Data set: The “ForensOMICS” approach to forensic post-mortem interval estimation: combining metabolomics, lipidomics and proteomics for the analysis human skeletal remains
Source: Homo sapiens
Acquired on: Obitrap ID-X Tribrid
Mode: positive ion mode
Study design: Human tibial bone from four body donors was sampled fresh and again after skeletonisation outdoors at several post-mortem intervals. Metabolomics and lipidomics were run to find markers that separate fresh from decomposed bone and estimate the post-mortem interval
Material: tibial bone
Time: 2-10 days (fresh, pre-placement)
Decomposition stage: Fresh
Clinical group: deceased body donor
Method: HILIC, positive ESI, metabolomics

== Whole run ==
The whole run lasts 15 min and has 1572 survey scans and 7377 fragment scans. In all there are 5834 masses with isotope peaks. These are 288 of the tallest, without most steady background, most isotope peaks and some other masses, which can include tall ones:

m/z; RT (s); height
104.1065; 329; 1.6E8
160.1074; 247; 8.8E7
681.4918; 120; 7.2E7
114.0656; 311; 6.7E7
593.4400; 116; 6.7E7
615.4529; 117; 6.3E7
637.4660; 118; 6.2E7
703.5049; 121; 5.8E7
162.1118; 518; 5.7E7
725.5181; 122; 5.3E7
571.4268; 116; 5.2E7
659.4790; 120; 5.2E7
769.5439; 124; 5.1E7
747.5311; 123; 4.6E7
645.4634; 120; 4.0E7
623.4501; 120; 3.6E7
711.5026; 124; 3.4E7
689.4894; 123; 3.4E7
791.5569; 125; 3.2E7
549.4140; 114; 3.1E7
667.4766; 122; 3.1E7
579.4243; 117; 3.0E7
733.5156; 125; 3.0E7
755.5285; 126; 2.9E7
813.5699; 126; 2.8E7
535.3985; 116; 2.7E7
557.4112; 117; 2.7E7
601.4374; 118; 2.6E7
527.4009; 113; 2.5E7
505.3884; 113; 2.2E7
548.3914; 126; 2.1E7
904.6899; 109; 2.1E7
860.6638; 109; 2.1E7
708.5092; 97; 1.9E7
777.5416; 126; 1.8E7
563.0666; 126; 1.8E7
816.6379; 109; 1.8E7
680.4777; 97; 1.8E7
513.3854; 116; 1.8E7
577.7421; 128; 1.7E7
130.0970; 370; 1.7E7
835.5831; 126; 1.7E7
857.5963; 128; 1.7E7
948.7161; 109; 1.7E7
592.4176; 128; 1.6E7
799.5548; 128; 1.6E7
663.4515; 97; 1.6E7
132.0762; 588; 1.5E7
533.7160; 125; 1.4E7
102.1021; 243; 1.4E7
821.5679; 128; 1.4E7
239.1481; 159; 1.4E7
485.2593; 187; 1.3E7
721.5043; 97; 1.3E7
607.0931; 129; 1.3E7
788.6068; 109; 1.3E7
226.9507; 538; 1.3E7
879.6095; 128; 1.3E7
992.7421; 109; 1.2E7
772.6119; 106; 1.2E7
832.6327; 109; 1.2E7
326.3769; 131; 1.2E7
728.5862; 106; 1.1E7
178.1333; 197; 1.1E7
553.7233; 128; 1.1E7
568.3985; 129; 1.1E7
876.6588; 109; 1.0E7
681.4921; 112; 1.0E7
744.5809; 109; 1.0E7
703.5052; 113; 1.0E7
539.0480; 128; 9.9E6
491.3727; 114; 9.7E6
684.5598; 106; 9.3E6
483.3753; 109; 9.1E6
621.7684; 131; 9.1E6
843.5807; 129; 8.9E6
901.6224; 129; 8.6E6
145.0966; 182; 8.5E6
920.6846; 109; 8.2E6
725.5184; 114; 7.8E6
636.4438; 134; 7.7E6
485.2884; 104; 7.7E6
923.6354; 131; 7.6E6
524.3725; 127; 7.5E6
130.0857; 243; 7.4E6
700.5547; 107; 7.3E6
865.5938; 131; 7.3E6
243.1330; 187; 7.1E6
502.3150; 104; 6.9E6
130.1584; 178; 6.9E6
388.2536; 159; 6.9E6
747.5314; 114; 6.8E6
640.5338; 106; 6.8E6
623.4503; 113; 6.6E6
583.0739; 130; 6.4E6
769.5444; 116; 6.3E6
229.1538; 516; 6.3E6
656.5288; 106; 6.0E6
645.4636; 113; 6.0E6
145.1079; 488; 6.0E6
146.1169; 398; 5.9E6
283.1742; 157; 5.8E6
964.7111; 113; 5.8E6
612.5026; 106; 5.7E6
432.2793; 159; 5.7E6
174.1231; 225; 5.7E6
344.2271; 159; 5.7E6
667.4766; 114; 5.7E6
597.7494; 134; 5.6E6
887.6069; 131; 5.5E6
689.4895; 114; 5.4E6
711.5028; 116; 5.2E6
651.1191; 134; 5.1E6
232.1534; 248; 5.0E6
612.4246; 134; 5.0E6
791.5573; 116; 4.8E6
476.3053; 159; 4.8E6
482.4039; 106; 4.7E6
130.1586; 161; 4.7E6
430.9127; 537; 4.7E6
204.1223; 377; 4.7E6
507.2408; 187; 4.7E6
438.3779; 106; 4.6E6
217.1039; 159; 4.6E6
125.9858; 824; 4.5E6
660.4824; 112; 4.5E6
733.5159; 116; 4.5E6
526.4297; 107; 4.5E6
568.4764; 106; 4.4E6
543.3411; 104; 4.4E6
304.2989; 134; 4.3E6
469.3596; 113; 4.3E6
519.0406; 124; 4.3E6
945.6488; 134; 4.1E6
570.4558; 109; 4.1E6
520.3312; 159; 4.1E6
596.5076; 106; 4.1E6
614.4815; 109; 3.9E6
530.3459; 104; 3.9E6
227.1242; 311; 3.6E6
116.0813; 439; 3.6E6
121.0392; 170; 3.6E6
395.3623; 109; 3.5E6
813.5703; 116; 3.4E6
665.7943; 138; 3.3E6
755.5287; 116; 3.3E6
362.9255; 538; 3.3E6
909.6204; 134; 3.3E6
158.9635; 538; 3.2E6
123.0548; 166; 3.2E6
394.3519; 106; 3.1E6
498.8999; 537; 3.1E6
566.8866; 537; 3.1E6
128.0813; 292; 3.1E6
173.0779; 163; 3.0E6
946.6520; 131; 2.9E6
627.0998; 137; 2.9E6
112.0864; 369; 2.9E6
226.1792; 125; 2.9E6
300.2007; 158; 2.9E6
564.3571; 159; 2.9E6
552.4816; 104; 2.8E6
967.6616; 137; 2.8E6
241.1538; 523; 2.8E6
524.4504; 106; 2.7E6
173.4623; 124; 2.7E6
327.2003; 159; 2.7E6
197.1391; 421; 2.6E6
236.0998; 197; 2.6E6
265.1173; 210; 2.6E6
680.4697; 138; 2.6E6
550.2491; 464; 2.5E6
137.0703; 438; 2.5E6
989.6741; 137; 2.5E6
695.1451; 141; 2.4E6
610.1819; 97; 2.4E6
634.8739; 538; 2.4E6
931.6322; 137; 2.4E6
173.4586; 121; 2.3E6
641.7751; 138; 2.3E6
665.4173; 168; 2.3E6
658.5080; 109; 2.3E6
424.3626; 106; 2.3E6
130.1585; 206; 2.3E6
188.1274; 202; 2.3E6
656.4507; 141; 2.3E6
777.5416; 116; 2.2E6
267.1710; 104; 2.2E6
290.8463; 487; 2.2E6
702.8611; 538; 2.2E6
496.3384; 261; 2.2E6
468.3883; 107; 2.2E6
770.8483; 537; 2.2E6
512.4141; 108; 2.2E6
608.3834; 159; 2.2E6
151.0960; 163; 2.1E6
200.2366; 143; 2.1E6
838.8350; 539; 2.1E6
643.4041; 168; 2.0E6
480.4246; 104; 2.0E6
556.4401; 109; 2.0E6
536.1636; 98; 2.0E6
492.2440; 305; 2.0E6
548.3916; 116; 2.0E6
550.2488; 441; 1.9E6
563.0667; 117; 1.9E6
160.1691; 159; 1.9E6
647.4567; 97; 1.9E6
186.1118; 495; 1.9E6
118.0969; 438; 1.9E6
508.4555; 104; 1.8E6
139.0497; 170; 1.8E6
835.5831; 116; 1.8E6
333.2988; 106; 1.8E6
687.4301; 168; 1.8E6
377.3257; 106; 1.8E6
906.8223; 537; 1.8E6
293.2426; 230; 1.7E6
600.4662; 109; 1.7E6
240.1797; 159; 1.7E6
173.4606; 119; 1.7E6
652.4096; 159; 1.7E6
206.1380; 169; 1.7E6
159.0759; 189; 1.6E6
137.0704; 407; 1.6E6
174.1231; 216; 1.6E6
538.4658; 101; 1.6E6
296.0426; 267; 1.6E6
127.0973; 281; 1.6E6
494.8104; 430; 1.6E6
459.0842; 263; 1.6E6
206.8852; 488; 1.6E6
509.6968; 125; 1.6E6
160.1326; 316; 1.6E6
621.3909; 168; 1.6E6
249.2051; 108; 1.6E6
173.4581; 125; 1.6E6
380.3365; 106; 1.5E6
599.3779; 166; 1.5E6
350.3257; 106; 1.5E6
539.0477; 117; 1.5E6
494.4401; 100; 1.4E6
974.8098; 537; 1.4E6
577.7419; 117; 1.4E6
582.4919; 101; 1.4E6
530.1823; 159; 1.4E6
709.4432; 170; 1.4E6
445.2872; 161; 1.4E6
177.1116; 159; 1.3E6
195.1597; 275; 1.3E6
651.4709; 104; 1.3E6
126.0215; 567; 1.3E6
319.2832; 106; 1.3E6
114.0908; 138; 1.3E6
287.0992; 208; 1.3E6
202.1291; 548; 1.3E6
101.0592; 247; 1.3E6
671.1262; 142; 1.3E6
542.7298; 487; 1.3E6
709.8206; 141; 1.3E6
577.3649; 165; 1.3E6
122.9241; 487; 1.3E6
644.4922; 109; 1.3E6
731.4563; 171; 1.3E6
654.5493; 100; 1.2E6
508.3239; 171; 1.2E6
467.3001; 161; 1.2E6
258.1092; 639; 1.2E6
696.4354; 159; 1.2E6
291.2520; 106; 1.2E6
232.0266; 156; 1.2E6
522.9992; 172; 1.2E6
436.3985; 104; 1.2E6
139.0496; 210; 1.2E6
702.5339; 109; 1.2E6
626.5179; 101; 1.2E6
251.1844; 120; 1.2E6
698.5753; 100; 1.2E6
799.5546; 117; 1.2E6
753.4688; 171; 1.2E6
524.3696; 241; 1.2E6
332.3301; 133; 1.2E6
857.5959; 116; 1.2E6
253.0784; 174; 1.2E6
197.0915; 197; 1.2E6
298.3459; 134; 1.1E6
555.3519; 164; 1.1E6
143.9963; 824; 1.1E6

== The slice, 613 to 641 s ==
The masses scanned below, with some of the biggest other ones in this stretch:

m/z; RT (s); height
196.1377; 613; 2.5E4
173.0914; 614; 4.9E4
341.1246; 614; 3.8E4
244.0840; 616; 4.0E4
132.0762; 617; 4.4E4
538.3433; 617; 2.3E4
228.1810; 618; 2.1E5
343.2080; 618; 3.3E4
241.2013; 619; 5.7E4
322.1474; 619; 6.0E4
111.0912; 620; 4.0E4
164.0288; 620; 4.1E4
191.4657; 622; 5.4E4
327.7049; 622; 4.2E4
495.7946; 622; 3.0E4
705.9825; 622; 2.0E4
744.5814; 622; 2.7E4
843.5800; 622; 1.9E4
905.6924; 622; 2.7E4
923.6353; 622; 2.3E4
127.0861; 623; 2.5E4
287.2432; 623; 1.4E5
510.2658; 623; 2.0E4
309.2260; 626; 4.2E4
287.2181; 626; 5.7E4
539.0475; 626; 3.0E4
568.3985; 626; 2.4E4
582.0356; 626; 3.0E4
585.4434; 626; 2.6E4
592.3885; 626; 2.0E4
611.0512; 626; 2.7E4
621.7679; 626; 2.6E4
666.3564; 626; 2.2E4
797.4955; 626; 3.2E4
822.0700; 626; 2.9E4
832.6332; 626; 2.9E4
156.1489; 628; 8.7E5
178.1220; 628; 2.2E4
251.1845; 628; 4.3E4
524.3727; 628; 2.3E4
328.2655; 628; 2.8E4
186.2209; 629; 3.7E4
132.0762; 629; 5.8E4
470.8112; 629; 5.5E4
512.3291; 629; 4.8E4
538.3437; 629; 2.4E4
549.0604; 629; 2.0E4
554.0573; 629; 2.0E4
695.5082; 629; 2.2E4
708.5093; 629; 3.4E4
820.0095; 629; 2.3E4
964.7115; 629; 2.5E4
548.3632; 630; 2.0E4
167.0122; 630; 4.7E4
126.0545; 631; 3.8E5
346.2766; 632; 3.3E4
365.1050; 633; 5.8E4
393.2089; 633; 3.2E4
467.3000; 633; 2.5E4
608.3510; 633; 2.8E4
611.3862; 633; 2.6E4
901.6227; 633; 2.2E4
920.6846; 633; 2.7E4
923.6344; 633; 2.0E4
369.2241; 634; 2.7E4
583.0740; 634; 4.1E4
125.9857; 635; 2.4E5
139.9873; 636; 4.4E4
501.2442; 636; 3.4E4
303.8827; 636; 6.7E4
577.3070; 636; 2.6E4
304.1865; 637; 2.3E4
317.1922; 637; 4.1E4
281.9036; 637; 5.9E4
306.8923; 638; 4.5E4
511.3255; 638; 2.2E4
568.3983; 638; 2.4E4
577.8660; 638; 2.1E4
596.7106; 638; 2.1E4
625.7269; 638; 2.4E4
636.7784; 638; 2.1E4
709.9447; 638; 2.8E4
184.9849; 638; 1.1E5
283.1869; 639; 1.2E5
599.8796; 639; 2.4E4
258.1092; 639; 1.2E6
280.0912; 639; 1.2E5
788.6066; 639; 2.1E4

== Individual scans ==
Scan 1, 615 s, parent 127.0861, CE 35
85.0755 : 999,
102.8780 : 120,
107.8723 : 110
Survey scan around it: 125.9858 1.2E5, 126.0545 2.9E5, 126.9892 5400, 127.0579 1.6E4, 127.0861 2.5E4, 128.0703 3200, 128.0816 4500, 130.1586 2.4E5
Likely formula C6H10N2O ([M+H]+, ion C6H11N2O+). (p = 0.88) The spectrum may be mixed.
Peaks:
85.0755 C4H9N2+ (loss of C2H2O)

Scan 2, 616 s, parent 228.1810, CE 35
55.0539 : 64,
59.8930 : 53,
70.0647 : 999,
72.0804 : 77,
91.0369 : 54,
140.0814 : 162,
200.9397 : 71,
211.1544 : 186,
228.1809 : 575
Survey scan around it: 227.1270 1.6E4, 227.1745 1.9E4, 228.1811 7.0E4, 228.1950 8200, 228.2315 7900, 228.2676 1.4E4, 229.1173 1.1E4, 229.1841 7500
Likely formula C10H21N5O ([M+H]+, ion C10H22N5O+). (p = 0.96).
Structure candidates for C10H21N5O [M+H]+, most likely first:
16% N=C(N)NCCCCNC(=O)C1CCCN1 (in silico)
84% other
Peaks:
228.1809 C10H22N5O+ (precursor)
211.1544 C10H19N4O+ (loss of NH3)
140.0814 C6H10N3O+ (loss of C4H12N2)
72.0804 C4H10N+
70.0647 C4H8N+
55.0539 C4H7+

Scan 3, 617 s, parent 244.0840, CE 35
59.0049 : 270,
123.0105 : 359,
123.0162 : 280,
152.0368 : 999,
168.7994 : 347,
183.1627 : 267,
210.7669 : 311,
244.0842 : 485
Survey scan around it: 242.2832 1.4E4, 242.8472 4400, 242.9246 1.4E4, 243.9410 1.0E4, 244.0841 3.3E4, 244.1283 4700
Likely N-[tris(hydroxymethyl)methyl]-3-aminopropanesulfonic acid, O=S(=O)(O)CCCNC(CO)(CO)CO (C7H17NO6S, [M+H]+). (p = 0.70).
Structure candidates for C7H17NO6S [M+H]+, most likely first:
70% N-[tris(hydroxymethyl)methyl]-3-aminopropanesulfonic acid, O=S(=O)(O)CCCNC(CO)(CO)CO
30% other
Peaks:
244.0842 C7H18NO6S+ (precursor)
152.0368 C4H10NO3S+ (loss of C3H8O3)
123.0105 C3H7O3S+

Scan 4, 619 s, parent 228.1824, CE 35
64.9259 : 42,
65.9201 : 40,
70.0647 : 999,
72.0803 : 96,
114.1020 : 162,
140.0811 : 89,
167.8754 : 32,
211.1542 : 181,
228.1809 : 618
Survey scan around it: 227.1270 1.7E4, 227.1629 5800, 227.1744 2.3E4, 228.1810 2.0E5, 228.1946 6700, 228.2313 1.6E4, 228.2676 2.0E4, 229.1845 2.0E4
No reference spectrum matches. Formula: undetermined.

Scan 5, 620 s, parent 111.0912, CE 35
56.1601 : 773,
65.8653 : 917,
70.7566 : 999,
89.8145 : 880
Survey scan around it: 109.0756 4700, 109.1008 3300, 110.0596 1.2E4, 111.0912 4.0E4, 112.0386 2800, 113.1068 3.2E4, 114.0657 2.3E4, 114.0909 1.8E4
Ion formula C6H11N2+; adduct and structure open. A better scan would help confirm this. Much of the strong signal is not assigned to this ion.

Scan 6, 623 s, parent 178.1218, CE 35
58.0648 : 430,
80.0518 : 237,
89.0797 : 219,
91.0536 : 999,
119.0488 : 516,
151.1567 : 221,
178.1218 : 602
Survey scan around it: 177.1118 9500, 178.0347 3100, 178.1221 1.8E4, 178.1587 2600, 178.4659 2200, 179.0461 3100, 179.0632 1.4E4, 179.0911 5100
Ion formula C11H16NO+; adduct and structure open. (p = 1.00).
Structure candidates for C11H16NO [M]+, most likely first:
17% (3-formylphenyl)methyl-trimethylazanium, C[N+](C)(C)Cc1cccc(C=O)c1
17% (2-formylphenyl)methyl-trimethylazanium, C[N+](C)(C)Cc1ccccc1C=O
16% trimethyl(phenacyl)azanium, C[N+](C)(C)CC(=O)c1ccccc1
4% (4-formylphenyl)methyl-trimethylazanium, C[N+](C)(C)Cc1ccc(C=O)cc1
46% other
Peaks:
178.1218 C11H16NO+ (precursor)
119.0488 C8H7O+ (loss of C3H9N)
91.0536 C7H7+ (loss of C4H9NO)
58.0648 C3H8N+

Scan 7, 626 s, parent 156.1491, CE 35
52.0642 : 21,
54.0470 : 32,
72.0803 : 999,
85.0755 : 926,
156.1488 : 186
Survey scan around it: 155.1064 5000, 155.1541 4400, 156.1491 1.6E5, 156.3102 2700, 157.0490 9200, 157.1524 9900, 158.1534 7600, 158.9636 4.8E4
Likely formula C8H17N3 ([M+H]+, ion C8H18N3+). (p = 0.82).
Peaks:
156.1488 C8H18N3+ (precursor)
85.0755 C4H9N2+ (loss of C4H9N)
72.0803 C4H10N+ (loss of C4H8N2)

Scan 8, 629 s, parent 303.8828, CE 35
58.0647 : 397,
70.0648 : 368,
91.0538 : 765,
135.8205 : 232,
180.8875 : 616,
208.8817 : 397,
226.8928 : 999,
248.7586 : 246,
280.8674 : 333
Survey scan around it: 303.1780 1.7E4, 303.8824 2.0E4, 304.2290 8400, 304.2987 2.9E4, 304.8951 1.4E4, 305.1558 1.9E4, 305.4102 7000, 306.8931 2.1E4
Likely inorganic or metal-containing ion. (p = 0.80) The spectrum may be mixed.

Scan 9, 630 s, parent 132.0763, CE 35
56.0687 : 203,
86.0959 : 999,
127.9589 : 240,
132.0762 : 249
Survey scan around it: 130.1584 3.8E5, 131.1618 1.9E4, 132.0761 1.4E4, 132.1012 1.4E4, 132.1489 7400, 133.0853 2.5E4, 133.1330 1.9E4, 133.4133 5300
Best ion formula, uncertain: C4H10N3O2+. Much of the strong signal is not assigned to this ion. The spectrum may be mixed.

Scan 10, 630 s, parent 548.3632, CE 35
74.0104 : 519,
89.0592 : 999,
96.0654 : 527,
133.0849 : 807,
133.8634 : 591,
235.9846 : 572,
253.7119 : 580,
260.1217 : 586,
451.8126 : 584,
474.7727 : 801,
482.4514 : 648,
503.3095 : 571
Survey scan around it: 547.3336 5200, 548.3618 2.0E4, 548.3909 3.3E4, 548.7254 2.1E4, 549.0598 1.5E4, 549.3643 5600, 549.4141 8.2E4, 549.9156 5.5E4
Ion formula C24H54NO12+; adduct and structure open. A better scan would help confirm this. The spectrum may be mixed.

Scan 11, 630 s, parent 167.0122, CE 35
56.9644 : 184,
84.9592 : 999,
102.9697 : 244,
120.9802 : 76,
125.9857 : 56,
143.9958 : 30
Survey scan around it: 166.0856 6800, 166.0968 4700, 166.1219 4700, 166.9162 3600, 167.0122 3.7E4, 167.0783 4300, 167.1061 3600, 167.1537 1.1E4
Likely inorganic or metal-containing ion. (p = 0.80)

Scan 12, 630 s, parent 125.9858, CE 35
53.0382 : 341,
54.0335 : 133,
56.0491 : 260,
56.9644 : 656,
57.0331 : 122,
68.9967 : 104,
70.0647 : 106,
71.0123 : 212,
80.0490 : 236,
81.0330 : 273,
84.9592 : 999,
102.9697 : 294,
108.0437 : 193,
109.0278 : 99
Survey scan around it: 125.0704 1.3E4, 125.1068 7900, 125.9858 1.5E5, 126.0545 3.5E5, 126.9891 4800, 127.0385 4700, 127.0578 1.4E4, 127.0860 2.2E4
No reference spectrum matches. Formula: undetermined. The spectrum may be mixed.

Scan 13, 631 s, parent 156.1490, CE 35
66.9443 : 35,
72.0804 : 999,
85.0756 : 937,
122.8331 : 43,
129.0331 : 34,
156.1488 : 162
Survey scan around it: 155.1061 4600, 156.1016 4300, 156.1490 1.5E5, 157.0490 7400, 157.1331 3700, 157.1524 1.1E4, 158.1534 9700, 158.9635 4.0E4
Likely formula C8H17N3 ([M+H]+, ion C8H18N3+). (p = 0.72).
Peaks:
156.1488 C8H18N3+ (precursor)
85.0756 C4H9N2+ (loss of C4H9N)
72.0804 C4H10N+ (loss of C4H8N2)

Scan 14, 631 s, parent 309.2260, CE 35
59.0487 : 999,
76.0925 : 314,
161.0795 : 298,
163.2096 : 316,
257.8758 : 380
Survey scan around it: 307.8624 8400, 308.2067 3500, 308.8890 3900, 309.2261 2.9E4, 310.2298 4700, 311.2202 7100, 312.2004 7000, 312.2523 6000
Tentatively PPG (5), CC(O)COC(C)COC(C)COC(C)COC(C)CO (C15H32O6, [M+H]+). (p = 0.51).
Structure candidates for C15H32O6 [M+H]+, most likely first:
51% PPG (5), CC(O)COC(C)COC(C)COC(C)COC(C)CO
5% 1,2,3-Tris((1-ethoxy)ethoxy)propane, CCOC(C)OCC(COC(C)OCC)OC(C)OCC
3% CC(O)COCC(C)OC(C)COCC(C)OC(C)CO
41% other
Peaks:
161.0795 C7H13O4+
59.0487 C3H7O+

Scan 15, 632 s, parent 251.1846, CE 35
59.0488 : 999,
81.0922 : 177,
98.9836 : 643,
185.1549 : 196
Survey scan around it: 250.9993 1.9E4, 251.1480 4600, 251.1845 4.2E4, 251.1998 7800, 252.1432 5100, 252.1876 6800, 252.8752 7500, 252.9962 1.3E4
Ion formula C12H27O5+; adduct and structure open. A better scan would help confirm this.

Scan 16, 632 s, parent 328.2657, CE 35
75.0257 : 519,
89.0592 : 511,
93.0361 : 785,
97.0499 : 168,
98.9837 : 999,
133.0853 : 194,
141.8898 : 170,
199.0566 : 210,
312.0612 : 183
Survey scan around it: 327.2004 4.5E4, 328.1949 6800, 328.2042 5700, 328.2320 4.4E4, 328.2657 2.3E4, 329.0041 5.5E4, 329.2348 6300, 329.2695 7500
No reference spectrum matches. Formula: undetermined. The spectrum may be mixed.

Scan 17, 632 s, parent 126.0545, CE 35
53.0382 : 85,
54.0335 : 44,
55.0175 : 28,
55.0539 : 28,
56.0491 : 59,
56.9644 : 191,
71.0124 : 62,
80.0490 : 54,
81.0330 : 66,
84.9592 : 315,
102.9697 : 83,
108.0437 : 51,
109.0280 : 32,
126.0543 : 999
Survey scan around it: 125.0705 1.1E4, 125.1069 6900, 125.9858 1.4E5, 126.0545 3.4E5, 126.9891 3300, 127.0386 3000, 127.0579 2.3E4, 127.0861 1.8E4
Likely formula C6H7NO2 ([M+H]+, ion C6H8NO2+).

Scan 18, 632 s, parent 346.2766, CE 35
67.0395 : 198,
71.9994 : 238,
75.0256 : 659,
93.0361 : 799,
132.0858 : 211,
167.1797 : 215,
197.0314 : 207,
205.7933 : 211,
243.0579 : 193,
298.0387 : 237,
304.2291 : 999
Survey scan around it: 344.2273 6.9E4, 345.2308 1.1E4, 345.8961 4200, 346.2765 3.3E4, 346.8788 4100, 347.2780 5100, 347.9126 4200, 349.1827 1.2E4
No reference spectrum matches. Tentative formulas, best first: C19H40NO2S+, score 0.12. Losses from the precursor: C3H6 to 304.2291.

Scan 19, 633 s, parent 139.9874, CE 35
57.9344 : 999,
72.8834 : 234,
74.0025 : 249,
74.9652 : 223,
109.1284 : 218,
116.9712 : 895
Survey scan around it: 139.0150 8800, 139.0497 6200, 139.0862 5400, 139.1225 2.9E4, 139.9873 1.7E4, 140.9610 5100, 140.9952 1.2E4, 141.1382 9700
Likely inorganic or metal-containing ion. (p = 0.65)

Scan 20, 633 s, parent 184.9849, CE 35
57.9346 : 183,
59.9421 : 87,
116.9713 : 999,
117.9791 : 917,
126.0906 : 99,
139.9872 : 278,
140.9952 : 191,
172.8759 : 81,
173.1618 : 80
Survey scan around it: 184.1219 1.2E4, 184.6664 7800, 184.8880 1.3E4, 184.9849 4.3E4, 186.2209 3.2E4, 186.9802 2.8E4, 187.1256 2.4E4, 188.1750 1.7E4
Likely inorganic or metal-containing ion. (p = 0.80)

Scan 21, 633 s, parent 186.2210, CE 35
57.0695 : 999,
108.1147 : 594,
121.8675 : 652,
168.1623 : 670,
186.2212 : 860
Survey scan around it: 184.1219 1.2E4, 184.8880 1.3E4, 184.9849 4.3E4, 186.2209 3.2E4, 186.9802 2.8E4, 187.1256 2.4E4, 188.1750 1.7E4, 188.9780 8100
Ion formula C12H28N+; adduct and structure open. Much of the strong signal is not assigned to this ion.

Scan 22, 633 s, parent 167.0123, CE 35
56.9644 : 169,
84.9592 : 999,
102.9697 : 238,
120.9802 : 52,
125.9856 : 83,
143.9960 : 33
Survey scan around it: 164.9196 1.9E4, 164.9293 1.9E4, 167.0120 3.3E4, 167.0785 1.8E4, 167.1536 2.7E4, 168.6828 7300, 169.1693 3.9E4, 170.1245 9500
Likely inorganic or metal-containing ion. (p = 0.80) The spectrum may be mixed.

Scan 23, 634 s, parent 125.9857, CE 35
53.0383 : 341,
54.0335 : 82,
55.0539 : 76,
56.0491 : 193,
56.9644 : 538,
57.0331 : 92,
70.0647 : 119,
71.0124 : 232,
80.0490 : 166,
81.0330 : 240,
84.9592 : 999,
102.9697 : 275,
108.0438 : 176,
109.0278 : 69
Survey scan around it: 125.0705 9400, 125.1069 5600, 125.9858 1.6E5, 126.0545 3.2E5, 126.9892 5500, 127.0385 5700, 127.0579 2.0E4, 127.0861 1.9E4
Likely calcium adduct ion: CaC3H4NO2+. (p = 0.65) The spectrum may be mixed.

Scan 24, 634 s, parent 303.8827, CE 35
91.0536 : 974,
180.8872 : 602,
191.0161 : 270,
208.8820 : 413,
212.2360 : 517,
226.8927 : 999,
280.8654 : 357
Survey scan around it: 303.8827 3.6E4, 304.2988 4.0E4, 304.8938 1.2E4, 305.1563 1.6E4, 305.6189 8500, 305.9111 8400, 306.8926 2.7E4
Likely inorganic or metal-containing ion. A better scan would help confirm this. (p = 0.78) The spectrum may be mixed.

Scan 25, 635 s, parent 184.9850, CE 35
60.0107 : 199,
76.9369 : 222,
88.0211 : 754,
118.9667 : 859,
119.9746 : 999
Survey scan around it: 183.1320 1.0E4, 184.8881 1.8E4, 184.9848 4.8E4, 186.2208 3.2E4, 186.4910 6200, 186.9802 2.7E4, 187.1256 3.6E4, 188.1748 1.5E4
Likely inorganic or metal-containing ion. (p = 0.80)

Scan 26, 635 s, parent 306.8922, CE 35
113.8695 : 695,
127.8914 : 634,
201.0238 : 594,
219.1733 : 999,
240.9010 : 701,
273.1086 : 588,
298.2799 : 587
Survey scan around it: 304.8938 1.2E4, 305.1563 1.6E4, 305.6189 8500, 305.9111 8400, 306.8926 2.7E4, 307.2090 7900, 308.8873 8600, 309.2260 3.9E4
Likely inorganic or metal-containing ion. A better scan would help confirm this. (p = 0.78)

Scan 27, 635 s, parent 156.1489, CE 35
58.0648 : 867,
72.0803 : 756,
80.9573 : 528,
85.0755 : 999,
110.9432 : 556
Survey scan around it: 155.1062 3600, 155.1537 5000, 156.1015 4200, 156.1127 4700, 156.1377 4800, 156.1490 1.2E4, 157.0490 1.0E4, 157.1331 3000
Likely formula C8H17N3 ([M+H]+, ion C8H18N3+). (p = 0.88) The spectrum may be mixed.
Structure candidates for C8H17N3 [M+H]+, most likely first:
37% 1-Ethyl-3-(3-dimethylaminopropyl)carbodiimide, CCN=C=NCCCN(C)C
7% 1,4-dimethyl-3-propyl-5,6-dihydro-1,2,4-triazine, CCCC1=NN(C)CCN1C
3% 2-methyl-1-(1,4,5,6-tetrahydropyrimidin-2-yl)propan-1-amine, CC(C)C(N)C1=NCCCN1
53% other
Peaks:
85.0755 C4H9N2+ (loss of C4H9N)
72.0803 C4H10N+ (loss of C4H8N2)
58.0648 C3H8N+ (loss of C5H10N2)

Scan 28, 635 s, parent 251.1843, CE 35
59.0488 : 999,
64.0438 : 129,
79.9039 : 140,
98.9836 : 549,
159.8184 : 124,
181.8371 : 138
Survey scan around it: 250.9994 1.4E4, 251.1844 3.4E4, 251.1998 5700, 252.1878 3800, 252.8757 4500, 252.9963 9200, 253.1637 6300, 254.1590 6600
Best ion formula, uncertain: C12H27O5+. Much of the strong signal is not assigned to this ion.

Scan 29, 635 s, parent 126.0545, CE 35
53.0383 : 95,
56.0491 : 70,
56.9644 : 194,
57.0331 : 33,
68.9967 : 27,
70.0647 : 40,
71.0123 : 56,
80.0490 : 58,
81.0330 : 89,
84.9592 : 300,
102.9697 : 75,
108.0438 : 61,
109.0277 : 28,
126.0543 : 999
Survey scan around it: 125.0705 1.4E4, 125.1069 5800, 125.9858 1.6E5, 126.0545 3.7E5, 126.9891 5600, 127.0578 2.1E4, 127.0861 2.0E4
Likely formula C6H7NO2 ([M+H]+, ion C6H8NO2+).

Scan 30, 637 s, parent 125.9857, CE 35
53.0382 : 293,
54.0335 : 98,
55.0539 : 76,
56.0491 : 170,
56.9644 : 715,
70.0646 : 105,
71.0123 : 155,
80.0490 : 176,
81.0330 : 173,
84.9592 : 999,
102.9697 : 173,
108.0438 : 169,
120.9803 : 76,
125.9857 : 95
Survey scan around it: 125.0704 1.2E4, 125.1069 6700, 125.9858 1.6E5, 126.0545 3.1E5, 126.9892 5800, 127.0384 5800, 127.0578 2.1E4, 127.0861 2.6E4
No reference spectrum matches. Formula: undetermined. The spectrum may be mixed.

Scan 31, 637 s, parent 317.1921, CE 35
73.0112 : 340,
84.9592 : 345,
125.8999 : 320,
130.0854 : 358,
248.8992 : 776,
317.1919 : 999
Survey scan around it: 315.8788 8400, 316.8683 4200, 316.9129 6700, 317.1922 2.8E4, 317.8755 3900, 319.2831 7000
Best ion formula, uncertain: C12H25N6O4+. A better scan would help confirm this. Much of the strong signal is not assigned to this ion.

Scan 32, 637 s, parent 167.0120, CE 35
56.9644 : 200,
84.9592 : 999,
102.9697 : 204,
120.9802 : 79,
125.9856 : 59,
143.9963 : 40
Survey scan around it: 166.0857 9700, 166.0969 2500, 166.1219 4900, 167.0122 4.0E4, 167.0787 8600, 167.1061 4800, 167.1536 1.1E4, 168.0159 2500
Likely calcium adduct ion: CaC5H7N2O2+. (p = 0.89)

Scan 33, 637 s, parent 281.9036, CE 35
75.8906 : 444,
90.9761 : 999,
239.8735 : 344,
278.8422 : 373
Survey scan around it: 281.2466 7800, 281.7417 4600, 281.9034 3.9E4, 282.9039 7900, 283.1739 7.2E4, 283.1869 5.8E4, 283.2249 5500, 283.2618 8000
Likely inorganic or metal-containing ion. (p = 0.65)

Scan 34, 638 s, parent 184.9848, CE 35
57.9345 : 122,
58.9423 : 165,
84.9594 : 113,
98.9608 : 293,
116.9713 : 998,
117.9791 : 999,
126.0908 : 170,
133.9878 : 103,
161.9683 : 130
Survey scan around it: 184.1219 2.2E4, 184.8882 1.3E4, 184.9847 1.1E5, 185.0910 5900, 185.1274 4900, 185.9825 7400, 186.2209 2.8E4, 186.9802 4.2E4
Likely inorganic or metal-containing ion. (p = 0.80)

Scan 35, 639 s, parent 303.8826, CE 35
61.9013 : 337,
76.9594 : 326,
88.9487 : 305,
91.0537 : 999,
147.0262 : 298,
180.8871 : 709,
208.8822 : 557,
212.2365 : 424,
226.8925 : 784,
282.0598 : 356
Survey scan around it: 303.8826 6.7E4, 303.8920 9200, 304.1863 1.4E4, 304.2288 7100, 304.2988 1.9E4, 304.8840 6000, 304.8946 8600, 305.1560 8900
Likely inorganic or metal-containing ion. (p = 0.80)

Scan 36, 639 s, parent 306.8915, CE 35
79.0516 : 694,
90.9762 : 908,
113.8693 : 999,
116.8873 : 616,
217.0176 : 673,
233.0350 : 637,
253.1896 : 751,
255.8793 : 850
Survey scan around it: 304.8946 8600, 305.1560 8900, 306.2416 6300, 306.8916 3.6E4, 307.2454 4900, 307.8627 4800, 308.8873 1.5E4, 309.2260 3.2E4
Likely inorganic or metal-containing ion. A better scan would help confirm this. (p = 0.78)

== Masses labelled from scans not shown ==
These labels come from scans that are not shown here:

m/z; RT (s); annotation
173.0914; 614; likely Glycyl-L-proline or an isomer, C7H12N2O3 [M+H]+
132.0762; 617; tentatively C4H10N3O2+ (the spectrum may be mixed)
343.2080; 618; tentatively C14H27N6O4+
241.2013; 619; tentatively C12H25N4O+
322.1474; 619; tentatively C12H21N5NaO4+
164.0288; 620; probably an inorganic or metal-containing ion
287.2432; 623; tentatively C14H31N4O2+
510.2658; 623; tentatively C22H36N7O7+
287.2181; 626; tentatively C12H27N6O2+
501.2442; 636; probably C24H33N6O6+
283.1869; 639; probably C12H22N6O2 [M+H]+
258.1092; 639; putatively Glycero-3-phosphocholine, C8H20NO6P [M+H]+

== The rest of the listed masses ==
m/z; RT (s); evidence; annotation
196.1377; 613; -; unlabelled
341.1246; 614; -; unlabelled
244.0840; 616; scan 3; likely N-[tris(hydroxymethyl)methyl]-3-aminopropanesulfonic acid, C7H17NO6S [M+H]+
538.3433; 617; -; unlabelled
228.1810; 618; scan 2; probably C10H21N5O [M+H]+
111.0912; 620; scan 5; probably C6H11N2+ (the spectrum may be mixed)
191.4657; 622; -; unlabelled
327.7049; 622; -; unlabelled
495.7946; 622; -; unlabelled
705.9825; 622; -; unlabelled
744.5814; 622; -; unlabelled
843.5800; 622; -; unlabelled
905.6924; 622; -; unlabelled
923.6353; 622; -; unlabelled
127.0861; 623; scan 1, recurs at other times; probably C6H10N2O [M+H]+ (the spectrum may be mixed) (perhaps background, or a peak's tail)
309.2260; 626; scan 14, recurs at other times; tentatively PPG (5), C15H32O6 [M+H]+, usually a lab contaminant (perhaps background, or a peak's tail)
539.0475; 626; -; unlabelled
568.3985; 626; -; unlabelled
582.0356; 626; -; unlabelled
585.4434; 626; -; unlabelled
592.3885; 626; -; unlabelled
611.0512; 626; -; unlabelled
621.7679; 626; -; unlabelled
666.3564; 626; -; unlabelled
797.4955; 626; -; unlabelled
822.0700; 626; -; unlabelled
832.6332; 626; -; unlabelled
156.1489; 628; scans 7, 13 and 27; probably C8H17N3 [M+H]+
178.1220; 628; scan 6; C11H16NO+
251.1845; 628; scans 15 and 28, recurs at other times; probably C12H27O5+ (perhaps background, or a peak's tail)
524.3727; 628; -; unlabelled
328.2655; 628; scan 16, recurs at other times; unlabelled (perhaps background, or a peak's tail)
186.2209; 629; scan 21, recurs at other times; probably C12H28N+ (the spectrum may be mixed) (perhaps background, or a peak's tail)
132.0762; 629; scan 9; tentatively C4H10N3O2+ (the spectrum may be mixed)
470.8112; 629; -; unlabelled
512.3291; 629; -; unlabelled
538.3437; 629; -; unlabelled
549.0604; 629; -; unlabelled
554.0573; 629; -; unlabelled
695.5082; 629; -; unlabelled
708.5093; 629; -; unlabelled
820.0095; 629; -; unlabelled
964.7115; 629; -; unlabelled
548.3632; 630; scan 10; probably C24H54NO12+ (the spectrum may be mixed)
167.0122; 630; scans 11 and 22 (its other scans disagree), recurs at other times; probably an inorganic or metal-containing ion (perhaps background, or a peak's tail)
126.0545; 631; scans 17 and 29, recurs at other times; probably C6H7NO2 [M+H]+ (perhaps background, or a peak's tail)
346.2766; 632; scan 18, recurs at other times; unlabelled (perhaps background, or a peak's tail)
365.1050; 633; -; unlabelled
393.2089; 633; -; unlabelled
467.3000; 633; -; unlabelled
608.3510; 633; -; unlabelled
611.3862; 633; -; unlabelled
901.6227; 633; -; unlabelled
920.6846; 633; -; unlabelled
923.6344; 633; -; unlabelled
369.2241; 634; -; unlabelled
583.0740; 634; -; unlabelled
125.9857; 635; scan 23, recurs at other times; probably a calcium adduct ion (perhaps background, or a peak's tail)
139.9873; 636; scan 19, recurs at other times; probably an inorganic or metal-containing ion (perhaps background, or a peak's tail)
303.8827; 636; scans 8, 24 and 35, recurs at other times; probably an inorganic or metal-containing ion (perhaps background, or a peak's tail)
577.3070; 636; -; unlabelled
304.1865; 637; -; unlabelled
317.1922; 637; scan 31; tentatively C12H25N6O4+ (the spectrum may be mixed)
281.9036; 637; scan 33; probably an inorganic or metal-containing ion
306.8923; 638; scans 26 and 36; probably an inorganic or metal-containing ion
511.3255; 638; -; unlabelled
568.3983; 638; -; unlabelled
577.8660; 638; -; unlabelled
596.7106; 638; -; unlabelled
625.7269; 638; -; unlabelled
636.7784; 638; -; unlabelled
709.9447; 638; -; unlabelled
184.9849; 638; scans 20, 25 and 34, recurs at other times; probably an inorganic or metal-containing ion (perhaps background, or a peak's tail)
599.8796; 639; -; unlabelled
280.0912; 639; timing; probably [M+Na]+ of the molecule that gives 258.1092 (putatively Glycero-3-phosphocholine)
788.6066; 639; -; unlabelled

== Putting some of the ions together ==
- At 639 s, 2 masses probably come from one molecule, putatively Glycero-3-phosphocholine (C8H20NO6P): 258.1092 [M+H]+ and 280.0912 [M+Na]+.